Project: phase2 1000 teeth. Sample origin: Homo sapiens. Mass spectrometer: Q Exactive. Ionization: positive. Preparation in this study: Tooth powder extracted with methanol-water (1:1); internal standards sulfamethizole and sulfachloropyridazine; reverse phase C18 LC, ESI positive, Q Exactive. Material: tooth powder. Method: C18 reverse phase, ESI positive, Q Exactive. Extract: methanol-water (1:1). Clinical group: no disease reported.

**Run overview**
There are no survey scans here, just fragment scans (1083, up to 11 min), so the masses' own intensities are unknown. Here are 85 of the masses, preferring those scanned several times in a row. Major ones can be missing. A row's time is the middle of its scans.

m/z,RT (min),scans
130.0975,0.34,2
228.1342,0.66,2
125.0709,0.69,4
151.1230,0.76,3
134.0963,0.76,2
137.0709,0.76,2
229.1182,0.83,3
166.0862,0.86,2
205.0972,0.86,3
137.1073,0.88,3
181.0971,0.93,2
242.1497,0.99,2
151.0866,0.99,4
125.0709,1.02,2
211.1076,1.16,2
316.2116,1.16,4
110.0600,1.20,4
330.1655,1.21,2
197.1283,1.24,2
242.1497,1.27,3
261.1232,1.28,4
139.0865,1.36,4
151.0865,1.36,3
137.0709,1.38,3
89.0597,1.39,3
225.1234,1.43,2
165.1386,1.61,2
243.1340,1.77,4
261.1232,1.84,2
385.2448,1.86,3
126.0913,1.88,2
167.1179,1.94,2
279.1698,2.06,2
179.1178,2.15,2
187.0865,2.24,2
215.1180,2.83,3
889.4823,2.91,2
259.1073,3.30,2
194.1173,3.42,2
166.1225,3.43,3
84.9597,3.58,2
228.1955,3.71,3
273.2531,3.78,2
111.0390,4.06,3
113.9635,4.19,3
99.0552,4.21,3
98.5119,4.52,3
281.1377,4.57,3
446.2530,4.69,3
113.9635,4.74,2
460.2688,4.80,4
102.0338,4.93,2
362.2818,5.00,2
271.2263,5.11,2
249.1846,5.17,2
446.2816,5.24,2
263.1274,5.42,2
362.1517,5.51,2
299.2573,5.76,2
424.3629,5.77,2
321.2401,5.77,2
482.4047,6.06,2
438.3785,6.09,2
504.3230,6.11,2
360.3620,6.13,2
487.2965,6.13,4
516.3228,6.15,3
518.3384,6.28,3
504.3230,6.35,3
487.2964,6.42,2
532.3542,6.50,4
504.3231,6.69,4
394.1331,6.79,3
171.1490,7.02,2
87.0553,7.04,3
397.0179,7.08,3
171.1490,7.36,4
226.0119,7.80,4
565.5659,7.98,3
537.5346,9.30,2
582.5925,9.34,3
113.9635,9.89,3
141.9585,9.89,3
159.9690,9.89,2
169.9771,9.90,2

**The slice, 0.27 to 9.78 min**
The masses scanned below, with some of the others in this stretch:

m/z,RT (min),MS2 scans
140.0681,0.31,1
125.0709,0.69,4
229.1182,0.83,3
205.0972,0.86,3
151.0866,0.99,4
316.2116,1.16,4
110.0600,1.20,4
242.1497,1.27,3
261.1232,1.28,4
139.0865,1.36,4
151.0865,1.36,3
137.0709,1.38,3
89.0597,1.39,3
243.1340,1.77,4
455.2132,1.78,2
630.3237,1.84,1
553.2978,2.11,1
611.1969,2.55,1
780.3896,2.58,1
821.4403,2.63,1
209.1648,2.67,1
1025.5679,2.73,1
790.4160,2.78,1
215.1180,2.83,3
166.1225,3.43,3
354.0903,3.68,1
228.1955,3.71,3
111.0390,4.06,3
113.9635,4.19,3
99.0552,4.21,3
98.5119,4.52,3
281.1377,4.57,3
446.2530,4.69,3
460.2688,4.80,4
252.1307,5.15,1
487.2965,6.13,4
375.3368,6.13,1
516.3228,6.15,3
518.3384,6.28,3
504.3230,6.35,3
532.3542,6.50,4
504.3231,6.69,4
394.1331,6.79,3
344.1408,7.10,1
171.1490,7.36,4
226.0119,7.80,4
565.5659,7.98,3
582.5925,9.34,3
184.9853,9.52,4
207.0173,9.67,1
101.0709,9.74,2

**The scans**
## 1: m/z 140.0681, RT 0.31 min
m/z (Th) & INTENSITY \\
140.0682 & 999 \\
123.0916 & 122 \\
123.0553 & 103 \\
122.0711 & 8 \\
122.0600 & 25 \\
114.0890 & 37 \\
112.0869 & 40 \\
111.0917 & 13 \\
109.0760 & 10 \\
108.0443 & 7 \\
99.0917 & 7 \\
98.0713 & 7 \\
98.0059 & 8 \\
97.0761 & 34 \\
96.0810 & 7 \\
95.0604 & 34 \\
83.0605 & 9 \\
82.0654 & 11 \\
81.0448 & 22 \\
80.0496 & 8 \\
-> Composition C5H11NNaO2+; not identified further. Another ion of the same compound would help confirm this.

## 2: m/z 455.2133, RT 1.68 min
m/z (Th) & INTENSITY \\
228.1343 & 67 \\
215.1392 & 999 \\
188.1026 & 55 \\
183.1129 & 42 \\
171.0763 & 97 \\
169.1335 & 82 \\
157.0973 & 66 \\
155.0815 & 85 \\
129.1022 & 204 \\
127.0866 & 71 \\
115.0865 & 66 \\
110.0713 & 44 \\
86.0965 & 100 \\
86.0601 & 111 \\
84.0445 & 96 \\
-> Likely formula C20H30N4O8 ([M+H]+, ion C20H31N4O8+).
Annotated peaks: 84.0445 = C4H6NO+ | 86.0601 = C4H8NO+ | 86.0965 = C5H12N+ | 110.0713 = C5H8N3+ | 115.0865 = C5H11N2O+ | 127.0866 = C6H11N2O+ | 129.1022 = C6H13N2O+ | 155.0815 = C7H11N2O2+ | 157.0973 = C7H13N2O2+ | 169.1335 = C9H17N2O+ | 171.0763 = C7H11N2O3+ | 183.1129 = C9H15N2O2+ | 188.1026 = C7H14N3O3+ | 215.1392 = C10H19N2O3+ | 228.1343 = C10H18N3O3+

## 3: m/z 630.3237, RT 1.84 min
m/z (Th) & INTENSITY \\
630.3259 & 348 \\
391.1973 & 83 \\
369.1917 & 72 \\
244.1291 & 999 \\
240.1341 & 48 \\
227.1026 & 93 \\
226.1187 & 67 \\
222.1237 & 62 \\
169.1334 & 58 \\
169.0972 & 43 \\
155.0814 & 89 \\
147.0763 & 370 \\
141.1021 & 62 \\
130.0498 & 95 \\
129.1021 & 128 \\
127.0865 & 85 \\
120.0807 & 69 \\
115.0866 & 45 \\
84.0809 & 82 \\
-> Likely formula C30H43N7O8 ([M+H]+, ion C30H44N7O8+). Likely class: Polypeptides. This scan alone may not settle the call.
Annotated peaks: 84.0809 = C5H10N+ | 115.0866 = C5H11N2O+ | 120.0807 = C8H10N+ | 127.0865 = C6H11N2O+ | 129.1021 = C6H13N2O+ | 130.0498 = C5H8NO3+ | 141.1021 = C7H13N2O+ | 147.0763 = C5H11N2O3+ | 155.0814 = C7H11N2O2+ | 169.0972 = C8H13N2O2+ | 169.1334 = C9H17N2O+ | 222.1237 = C11H16N3O2+ | 226.1187 = C10H16N3O3+ | 227.1026 = C10H15N2O4+ | 240.1341 = C11H18N3O3+ | 244.1291 = C10H18N3O4+ | 391.1973 = C19H27N4O5+ | 630.3259 = C30H44N7O8+ (precursor)
Structure candidates for C30H43N7O8 [M+H]+, most likely first: NCCCCC(NC(=O)C1CCC(=O)N1)C(=O)NC(Cc1ccccc1)C(=O)N1CCCC1C(=O)NC(CCC(N)=O)C(=O)O (in silico): 21% | other: 79%

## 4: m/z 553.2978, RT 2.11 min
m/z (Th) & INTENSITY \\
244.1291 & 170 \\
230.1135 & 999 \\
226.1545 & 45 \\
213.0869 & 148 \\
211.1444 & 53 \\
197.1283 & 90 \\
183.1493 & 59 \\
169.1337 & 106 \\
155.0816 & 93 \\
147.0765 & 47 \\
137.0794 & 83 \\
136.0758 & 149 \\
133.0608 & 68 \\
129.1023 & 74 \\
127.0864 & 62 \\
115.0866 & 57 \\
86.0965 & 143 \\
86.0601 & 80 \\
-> Ranked ion formulas (unconfirmed): C25H41N6O8+, score 0.18. Fragments with one fitting formula: 169.1337 C9H17N2O+, 155.0816 C7H11N2O2+, 136.0758 C8H10NO+, 129.1023 C6H13N2O+, 127.0864 C6H11N2O+, 115.0866 C5H11N2O+, 86.0965 C5H12N+, 86.0601 C4H8NO+.

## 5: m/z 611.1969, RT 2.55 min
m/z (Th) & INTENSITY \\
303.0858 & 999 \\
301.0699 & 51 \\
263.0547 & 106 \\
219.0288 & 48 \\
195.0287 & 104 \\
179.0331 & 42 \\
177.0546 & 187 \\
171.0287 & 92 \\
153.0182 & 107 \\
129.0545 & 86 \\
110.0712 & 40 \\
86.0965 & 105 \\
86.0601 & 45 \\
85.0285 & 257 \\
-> Fragments with one fitting formula: 129.0545 C6H9O3+, 86.0965 C5H12N+, 85.0285 C4H5O2+.

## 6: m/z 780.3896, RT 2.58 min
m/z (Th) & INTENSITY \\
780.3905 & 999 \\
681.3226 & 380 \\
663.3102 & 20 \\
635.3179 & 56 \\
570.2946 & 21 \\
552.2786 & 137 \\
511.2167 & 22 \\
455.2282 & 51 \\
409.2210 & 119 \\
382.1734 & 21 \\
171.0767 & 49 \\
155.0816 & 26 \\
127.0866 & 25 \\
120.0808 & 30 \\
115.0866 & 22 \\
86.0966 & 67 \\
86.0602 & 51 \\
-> Likely formula C37H55N7O10 ([M+Na]+, ion C37H55N7NaO10+). This scan alone may not settle the call.
Annotated peaks: 86.0602 = C4H8NO+ | 86.0966 = C5H12N+ | 115.0866 = C5H11N2O+ | 120.0808 = C8H10N+ | 127.0866 = C6H11N2O+ | 155.0816 = C7H11N2O2+ | 171.0767 = C7H11N2O3+ | 663.3102 = C32H44N6NaO8+ | 780.3905 = C37H55N7NaO10+ (precursor)
Structure candidates for C37H55N7O10 [M+Na]+, most likely first: CC(NC(=O)C(N)C(C)C)C(=O)N1CCCC1C(=O)NC(Cc1ccccc1)C(=O)N1CCCC1C(=O)NC(CCC(=O)O)C(=O)NC(C(=O)O)C(C)C (in silico): 17% | other: 83%

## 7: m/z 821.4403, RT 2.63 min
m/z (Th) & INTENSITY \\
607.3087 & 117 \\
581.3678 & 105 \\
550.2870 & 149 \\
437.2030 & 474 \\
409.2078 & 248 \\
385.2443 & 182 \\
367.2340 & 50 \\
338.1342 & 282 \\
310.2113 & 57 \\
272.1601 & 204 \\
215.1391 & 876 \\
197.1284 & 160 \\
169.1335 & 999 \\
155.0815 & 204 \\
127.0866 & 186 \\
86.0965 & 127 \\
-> Likely formula C38H60N8O12 ([M+H]+, ion C38H61N8O12+).
Annotated peaks: 86.0965 = C5H12N+ | 127.0866 = C6H11N2O+ | 155.0815 = C7H11N2O2+ | 169.1335 = C9H17N2O+ | 197.1284 = C10H17N2O2+ | 215.1391 = C10H19N2O3+ | 272.1601 = C12H22N3O4+ | 338.1342 = C15H20N3O6+
Structure candidates for C38H60N8O12 [M+H]+, most likely first: CC(C)CC(NC(=O)C(NC(=O)C1CCCN1C(=O)C(CCC(=O)O)NC(=O)C1CCC(=O)N1)C(C)C)C(=O)NCC(=O)N1CCCC1C(=O)NC(C(=O)O)C(C)C (in silico): 20% | other: 80%

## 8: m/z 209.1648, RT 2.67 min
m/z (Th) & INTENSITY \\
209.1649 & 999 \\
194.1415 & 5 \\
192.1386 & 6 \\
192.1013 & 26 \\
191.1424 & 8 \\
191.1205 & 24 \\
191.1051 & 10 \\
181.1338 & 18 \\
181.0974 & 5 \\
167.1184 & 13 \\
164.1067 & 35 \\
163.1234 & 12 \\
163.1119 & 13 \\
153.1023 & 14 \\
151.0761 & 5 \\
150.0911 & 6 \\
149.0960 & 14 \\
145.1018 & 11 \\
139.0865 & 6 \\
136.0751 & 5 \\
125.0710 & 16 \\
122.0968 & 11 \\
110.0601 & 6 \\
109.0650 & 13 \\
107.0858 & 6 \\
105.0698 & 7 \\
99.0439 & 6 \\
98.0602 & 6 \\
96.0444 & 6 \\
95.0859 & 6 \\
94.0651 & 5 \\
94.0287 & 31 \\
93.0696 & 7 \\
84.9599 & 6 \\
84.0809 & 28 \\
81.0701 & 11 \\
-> Tentative composition C12H21N2O+.
Annotated peaks: 81.0701 = C6H9+ | 84.0809 = C5H10N+ | 93.0696 = C7H9+ | 94.0287 = C5H4NO+ | 94.0651 = C6H8N+ | 95.0859 = C7H11+ | 96.0444 = C5H6NO+ | 98.0602 = C5H8NO+ | 105.0698 = C8H9+ | 107.0858 = C8H11+ | 109.0650 = C7H9O+ | 110.0601 = C6H8NO+ (C6H13N lost) | 122.0968 = C8H12N+ (C4H9NO lost) | 125.0710 = C6H9N2O+ (C6H12 lost) | 136.0751 = C8H10NO+ (C4H11N lost) | 139.0865 = C7H11N2O+ (C5H10 lost) | 145.1018 = C11H13+ | 149.0960 = C10H13O+ (C2H8N2 lost) | 150.0911 = C9H12NO+ (C3H9N lost) | 153.1023 = C8H13N2O+ (C4H8 lost) | 163.1119 = C11H15O+ (CH6N2 lost) | 163.1234 = C10H15N2+ (C2H6O lost) | 164.1067 = C10H14NO+ (C2H7N lost) | 167.1184 = C9H15N2O+ (C3H6 lost) | 181.1338 = C10H17N2O+ (C2H4 lost) | 192.1386 = C12H18NO+ (NH3 lost) | 194.1415 = C11H18N2O+• | 209.1649 = C12H21N2O+ (precursor)

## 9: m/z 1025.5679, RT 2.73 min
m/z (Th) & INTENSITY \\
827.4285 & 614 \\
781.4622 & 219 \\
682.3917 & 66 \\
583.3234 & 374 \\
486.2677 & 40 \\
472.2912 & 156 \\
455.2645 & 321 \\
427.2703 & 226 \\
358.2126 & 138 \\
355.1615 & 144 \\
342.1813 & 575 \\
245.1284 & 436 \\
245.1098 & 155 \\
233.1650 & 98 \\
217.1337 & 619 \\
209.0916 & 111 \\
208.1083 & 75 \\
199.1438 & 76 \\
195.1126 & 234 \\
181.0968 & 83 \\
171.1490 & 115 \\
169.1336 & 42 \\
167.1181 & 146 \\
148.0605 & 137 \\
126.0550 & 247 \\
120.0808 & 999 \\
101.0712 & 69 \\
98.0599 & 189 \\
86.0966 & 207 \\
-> Tentative composition C50H77N10O13+.
Annotated peaks: 86.0966 = C5H12N+ | 98.0599 = C5H8NO+ | 101.0712 = C4H9N2O+ | 120.0808 = C8H10N+ | 126.0550 = C6H8NO2+ | 148.0605 = C5H10NO4+ | 167.1181 = C9H15N2O+ | 169.1336 = C9H17N2O+ | 171.1490 = C9H19N2O+ | 181.0968 = C9H13N2O2+ | 195.1126 = C10H15N2O2+ | 199.1438 = C10H19N2O2+ | 208.1083 = C10H14N3O2+ | 209.0916 = C10H13N2O3+ | 217.1337 = C13H17N2O+ | 233.1650 = C14H21N2O+ | 245.1284 = C14H17N2O2+ | 342.1813 = C19H24N3O3+ | 358.2126 = C20H28N3O3+

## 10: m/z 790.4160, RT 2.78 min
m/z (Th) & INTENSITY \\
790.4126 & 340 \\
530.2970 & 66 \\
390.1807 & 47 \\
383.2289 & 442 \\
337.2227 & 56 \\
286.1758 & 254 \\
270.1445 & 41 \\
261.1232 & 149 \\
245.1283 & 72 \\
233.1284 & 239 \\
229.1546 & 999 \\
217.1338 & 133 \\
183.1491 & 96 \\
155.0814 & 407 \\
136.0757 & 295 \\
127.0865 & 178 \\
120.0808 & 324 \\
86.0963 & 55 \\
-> Likely CCC(C)C(NC(=O)C1CCCN1C(=O)CNC(=O)C1CCCN1C(=O)C(Cc1ccccc1)NC(=O)C1CCCN1C(=O)C(N)Cc1ccc(O)cc1)C(=O)O or a close isomer (C41H55N7O9, [M+H]+).
Annotated peaks: 86.0963 = C5H12N+ | 120.0808 = C8H10N+ | 127.0865 = C6H11N2O+ | 136.0757 = C8H10NO+ | 155.0814 = C7H11N2O2+ | 183.1491 = C10H19N2O+ | 217.1338 = C13H17N2O+ | 229.1546 = C11H21N2O3+ | 233.1284 = C13H17N2O2+ | 245.1283 = C14H17N2O2+ | 261.1232 = C14H17N2O3+ | 270.1445 = C12H20N3O4+ | 286.1758 = C13H24N3O4+ | 390.1807 = C23H24N3O3+ | 530.2970 = C27H40N5O6+ | 790.4126 = C41H56N7O9+ (precursor)

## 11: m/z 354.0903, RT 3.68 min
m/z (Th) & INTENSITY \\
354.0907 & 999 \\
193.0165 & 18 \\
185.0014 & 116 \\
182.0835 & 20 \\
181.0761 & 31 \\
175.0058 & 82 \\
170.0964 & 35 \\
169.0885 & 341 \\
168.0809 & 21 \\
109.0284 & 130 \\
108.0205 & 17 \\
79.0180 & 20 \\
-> Tentatively 3-[(4-anilinophenyl)diazenyl]benzene-1-sulfonic acid, O=S(=O)(O)c1cccc(N=Nc2ccc(Nc3ccccc3)cc2)c1 or a related isomer (C18H15N3O3S, [M+H]+).
Annotated peaks: 79.0180 = C5H3O+ | 109.0284 = C6H5O2+ | 169.0885 = C12H11N+• | 170.0964 = C12H12N+ | 181.0761 = C12H9N2+ | 185.0014 = C6H5N2O3S+ | 354.0907 = C18H16N3O3S+ (precursor)
Structure candidates for C18H15N3O3S [M+H]+, most likely first: 3-[(4-anilinophenyl)diazenyl]benzene-1-sulfonic acid, O=S(=O)(O)c1cccc(N=Nc2ccc(Nc3ccccc3)cc2)c1: 34% | 4-[(4-anilinophenyl)diazenyl]benzenesulfonic acid, O=S(=O)(O)c1ccc(N=Nc2ccc(Nc3ccccc3)cc2)cc1: 34% | other: 32%

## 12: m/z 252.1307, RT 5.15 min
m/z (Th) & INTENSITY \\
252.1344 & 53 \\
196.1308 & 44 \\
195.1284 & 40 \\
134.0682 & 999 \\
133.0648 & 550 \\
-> Tentative composition C14H19O4+. What was isolated is the M+1 isotope of that ion.

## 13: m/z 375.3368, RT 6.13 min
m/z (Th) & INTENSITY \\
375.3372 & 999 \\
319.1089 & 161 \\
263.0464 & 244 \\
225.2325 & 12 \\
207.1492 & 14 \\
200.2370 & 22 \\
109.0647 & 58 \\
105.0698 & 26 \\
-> Fragments with one fitting formula: 109.0647 C7H9O+, 105.0698 C8H9+.

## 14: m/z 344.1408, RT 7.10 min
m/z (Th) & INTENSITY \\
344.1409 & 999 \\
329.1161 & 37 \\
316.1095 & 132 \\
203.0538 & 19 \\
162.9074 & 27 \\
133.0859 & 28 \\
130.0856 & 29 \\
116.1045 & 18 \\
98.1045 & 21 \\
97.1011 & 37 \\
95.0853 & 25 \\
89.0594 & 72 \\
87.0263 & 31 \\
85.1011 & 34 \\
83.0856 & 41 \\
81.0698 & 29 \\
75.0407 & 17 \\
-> Losses from the precursor: C2H4 to 316.1095. Fragments with one fitting formula: 133.0859 C6H13O3+, 97.1011 C7H13+, 95.0853 C7H11+, 89.0594 C4H9O2+, 85.1011 C6H13+, 83.0856 C6H11+, 81.0698 C6H9+.

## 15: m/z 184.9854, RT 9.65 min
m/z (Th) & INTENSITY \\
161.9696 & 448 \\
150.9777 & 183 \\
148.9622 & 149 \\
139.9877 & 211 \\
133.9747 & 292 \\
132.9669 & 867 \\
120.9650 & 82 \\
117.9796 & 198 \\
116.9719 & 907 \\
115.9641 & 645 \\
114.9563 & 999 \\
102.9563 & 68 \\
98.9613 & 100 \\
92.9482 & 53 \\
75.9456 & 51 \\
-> Reads as inorganic or metal-containing ion.

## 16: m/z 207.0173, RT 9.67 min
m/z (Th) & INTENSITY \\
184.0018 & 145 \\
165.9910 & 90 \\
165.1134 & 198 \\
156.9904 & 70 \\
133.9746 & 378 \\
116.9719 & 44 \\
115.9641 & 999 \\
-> Reads as inorganic or metal-containing ion. This scan alone may not settle the call.

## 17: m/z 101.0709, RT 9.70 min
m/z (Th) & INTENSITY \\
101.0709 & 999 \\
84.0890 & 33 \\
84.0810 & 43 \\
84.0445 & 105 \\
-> Likely formula C4H8N2O ([M+H]+, ion C4H9N2O+).
Annotated peaks: 84.0445 = C4H6NO+ (NH3 lost) | 101.0709 = C4H9N2O+ (precursor)

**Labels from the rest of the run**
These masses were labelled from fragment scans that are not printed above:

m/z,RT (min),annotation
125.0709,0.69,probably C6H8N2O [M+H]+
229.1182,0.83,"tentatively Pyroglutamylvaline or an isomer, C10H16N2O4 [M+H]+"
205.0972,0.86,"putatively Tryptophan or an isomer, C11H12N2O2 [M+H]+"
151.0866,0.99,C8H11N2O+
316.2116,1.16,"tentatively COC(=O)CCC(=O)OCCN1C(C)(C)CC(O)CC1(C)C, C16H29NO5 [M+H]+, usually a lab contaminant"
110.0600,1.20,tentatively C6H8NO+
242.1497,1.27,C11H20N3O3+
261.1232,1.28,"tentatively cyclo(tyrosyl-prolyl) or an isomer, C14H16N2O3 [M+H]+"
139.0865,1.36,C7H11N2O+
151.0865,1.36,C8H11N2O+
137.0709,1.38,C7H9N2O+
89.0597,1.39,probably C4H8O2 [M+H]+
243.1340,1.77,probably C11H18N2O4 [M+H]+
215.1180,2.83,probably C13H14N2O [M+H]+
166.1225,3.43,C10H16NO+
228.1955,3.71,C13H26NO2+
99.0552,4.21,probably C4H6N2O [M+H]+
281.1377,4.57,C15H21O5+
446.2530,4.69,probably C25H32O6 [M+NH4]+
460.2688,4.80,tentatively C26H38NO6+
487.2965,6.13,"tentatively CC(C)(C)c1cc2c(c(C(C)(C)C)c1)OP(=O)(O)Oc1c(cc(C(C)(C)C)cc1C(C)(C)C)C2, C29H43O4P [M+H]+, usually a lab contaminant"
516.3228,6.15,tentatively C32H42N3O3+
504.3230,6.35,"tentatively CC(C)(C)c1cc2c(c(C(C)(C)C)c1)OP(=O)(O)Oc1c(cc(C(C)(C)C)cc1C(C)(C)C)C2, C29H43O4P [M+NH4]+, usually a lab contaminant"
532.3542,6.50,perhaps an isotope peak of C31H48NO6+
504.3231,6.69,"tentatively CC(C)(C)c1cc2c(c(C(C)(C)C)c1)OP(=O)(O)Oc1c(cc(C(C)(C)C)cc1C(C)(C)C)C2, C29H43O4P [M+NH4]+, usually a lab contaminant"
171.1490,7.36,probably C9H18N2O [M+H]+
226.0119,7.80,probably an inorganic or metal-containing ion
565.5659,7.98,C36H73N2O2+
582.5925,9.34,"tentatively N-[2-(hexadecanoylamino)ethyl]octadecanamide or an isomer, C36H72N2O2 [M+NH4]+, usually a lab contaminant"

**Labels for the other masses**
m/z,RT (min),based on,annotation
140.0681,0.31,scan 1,probably C5H11NNaO2+
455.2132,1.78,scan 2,probably C20H30N4O8 [M+H]+
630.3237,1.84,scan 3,probably C30H43N7O8 [M+H]+
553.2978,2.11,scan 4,not assigned
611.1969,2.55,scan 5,not assigned
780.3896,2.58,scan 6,probably C37H55N7O10 [M+Na]+
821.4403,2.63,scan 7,probably C38H60N8O12 [M+H]+
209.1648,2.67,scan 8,tentatively C12H21N2O+
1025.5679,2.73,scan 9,tentatively C50H77N10O13+
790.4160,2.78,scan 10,"likely CCC(C)C(NC(=O)C1CCCN1C(=O)CNC(=O)C1CCCN1C(=O)C(Cc1ccccc1)NC(=O)C1CCCN1C(=O)C(N)Cc1ccc(O)cc1)C(=O)O or an isomer, C41H55N7O9 [M+H]+"
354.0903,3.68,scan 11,"tentatively 3-[(4-anilinophenyl)diazenyl]benzene-1-sulfonic acid or an isomer, C18H15N3O3S [M+H]+, usually a lab contaminant"
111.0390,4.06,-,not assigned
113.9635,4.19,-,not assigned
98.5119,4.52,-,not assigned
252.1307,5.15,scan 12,perhaps an isotope peak of C14H19O4+
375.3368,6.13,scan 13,not assigned
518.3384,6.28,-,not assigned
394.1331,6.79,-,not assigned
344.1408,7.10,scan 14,not assigned
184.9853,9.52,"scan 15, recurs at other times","probably an inorganic or metal-containing ion (perhaps background, or a peak's tail)"
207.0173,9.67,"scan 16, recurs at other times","probably an inorganic or metal-containing ion (perhaps background, or a peak's tail)"
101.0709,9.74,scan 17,probably C4H8N2O [M+H]+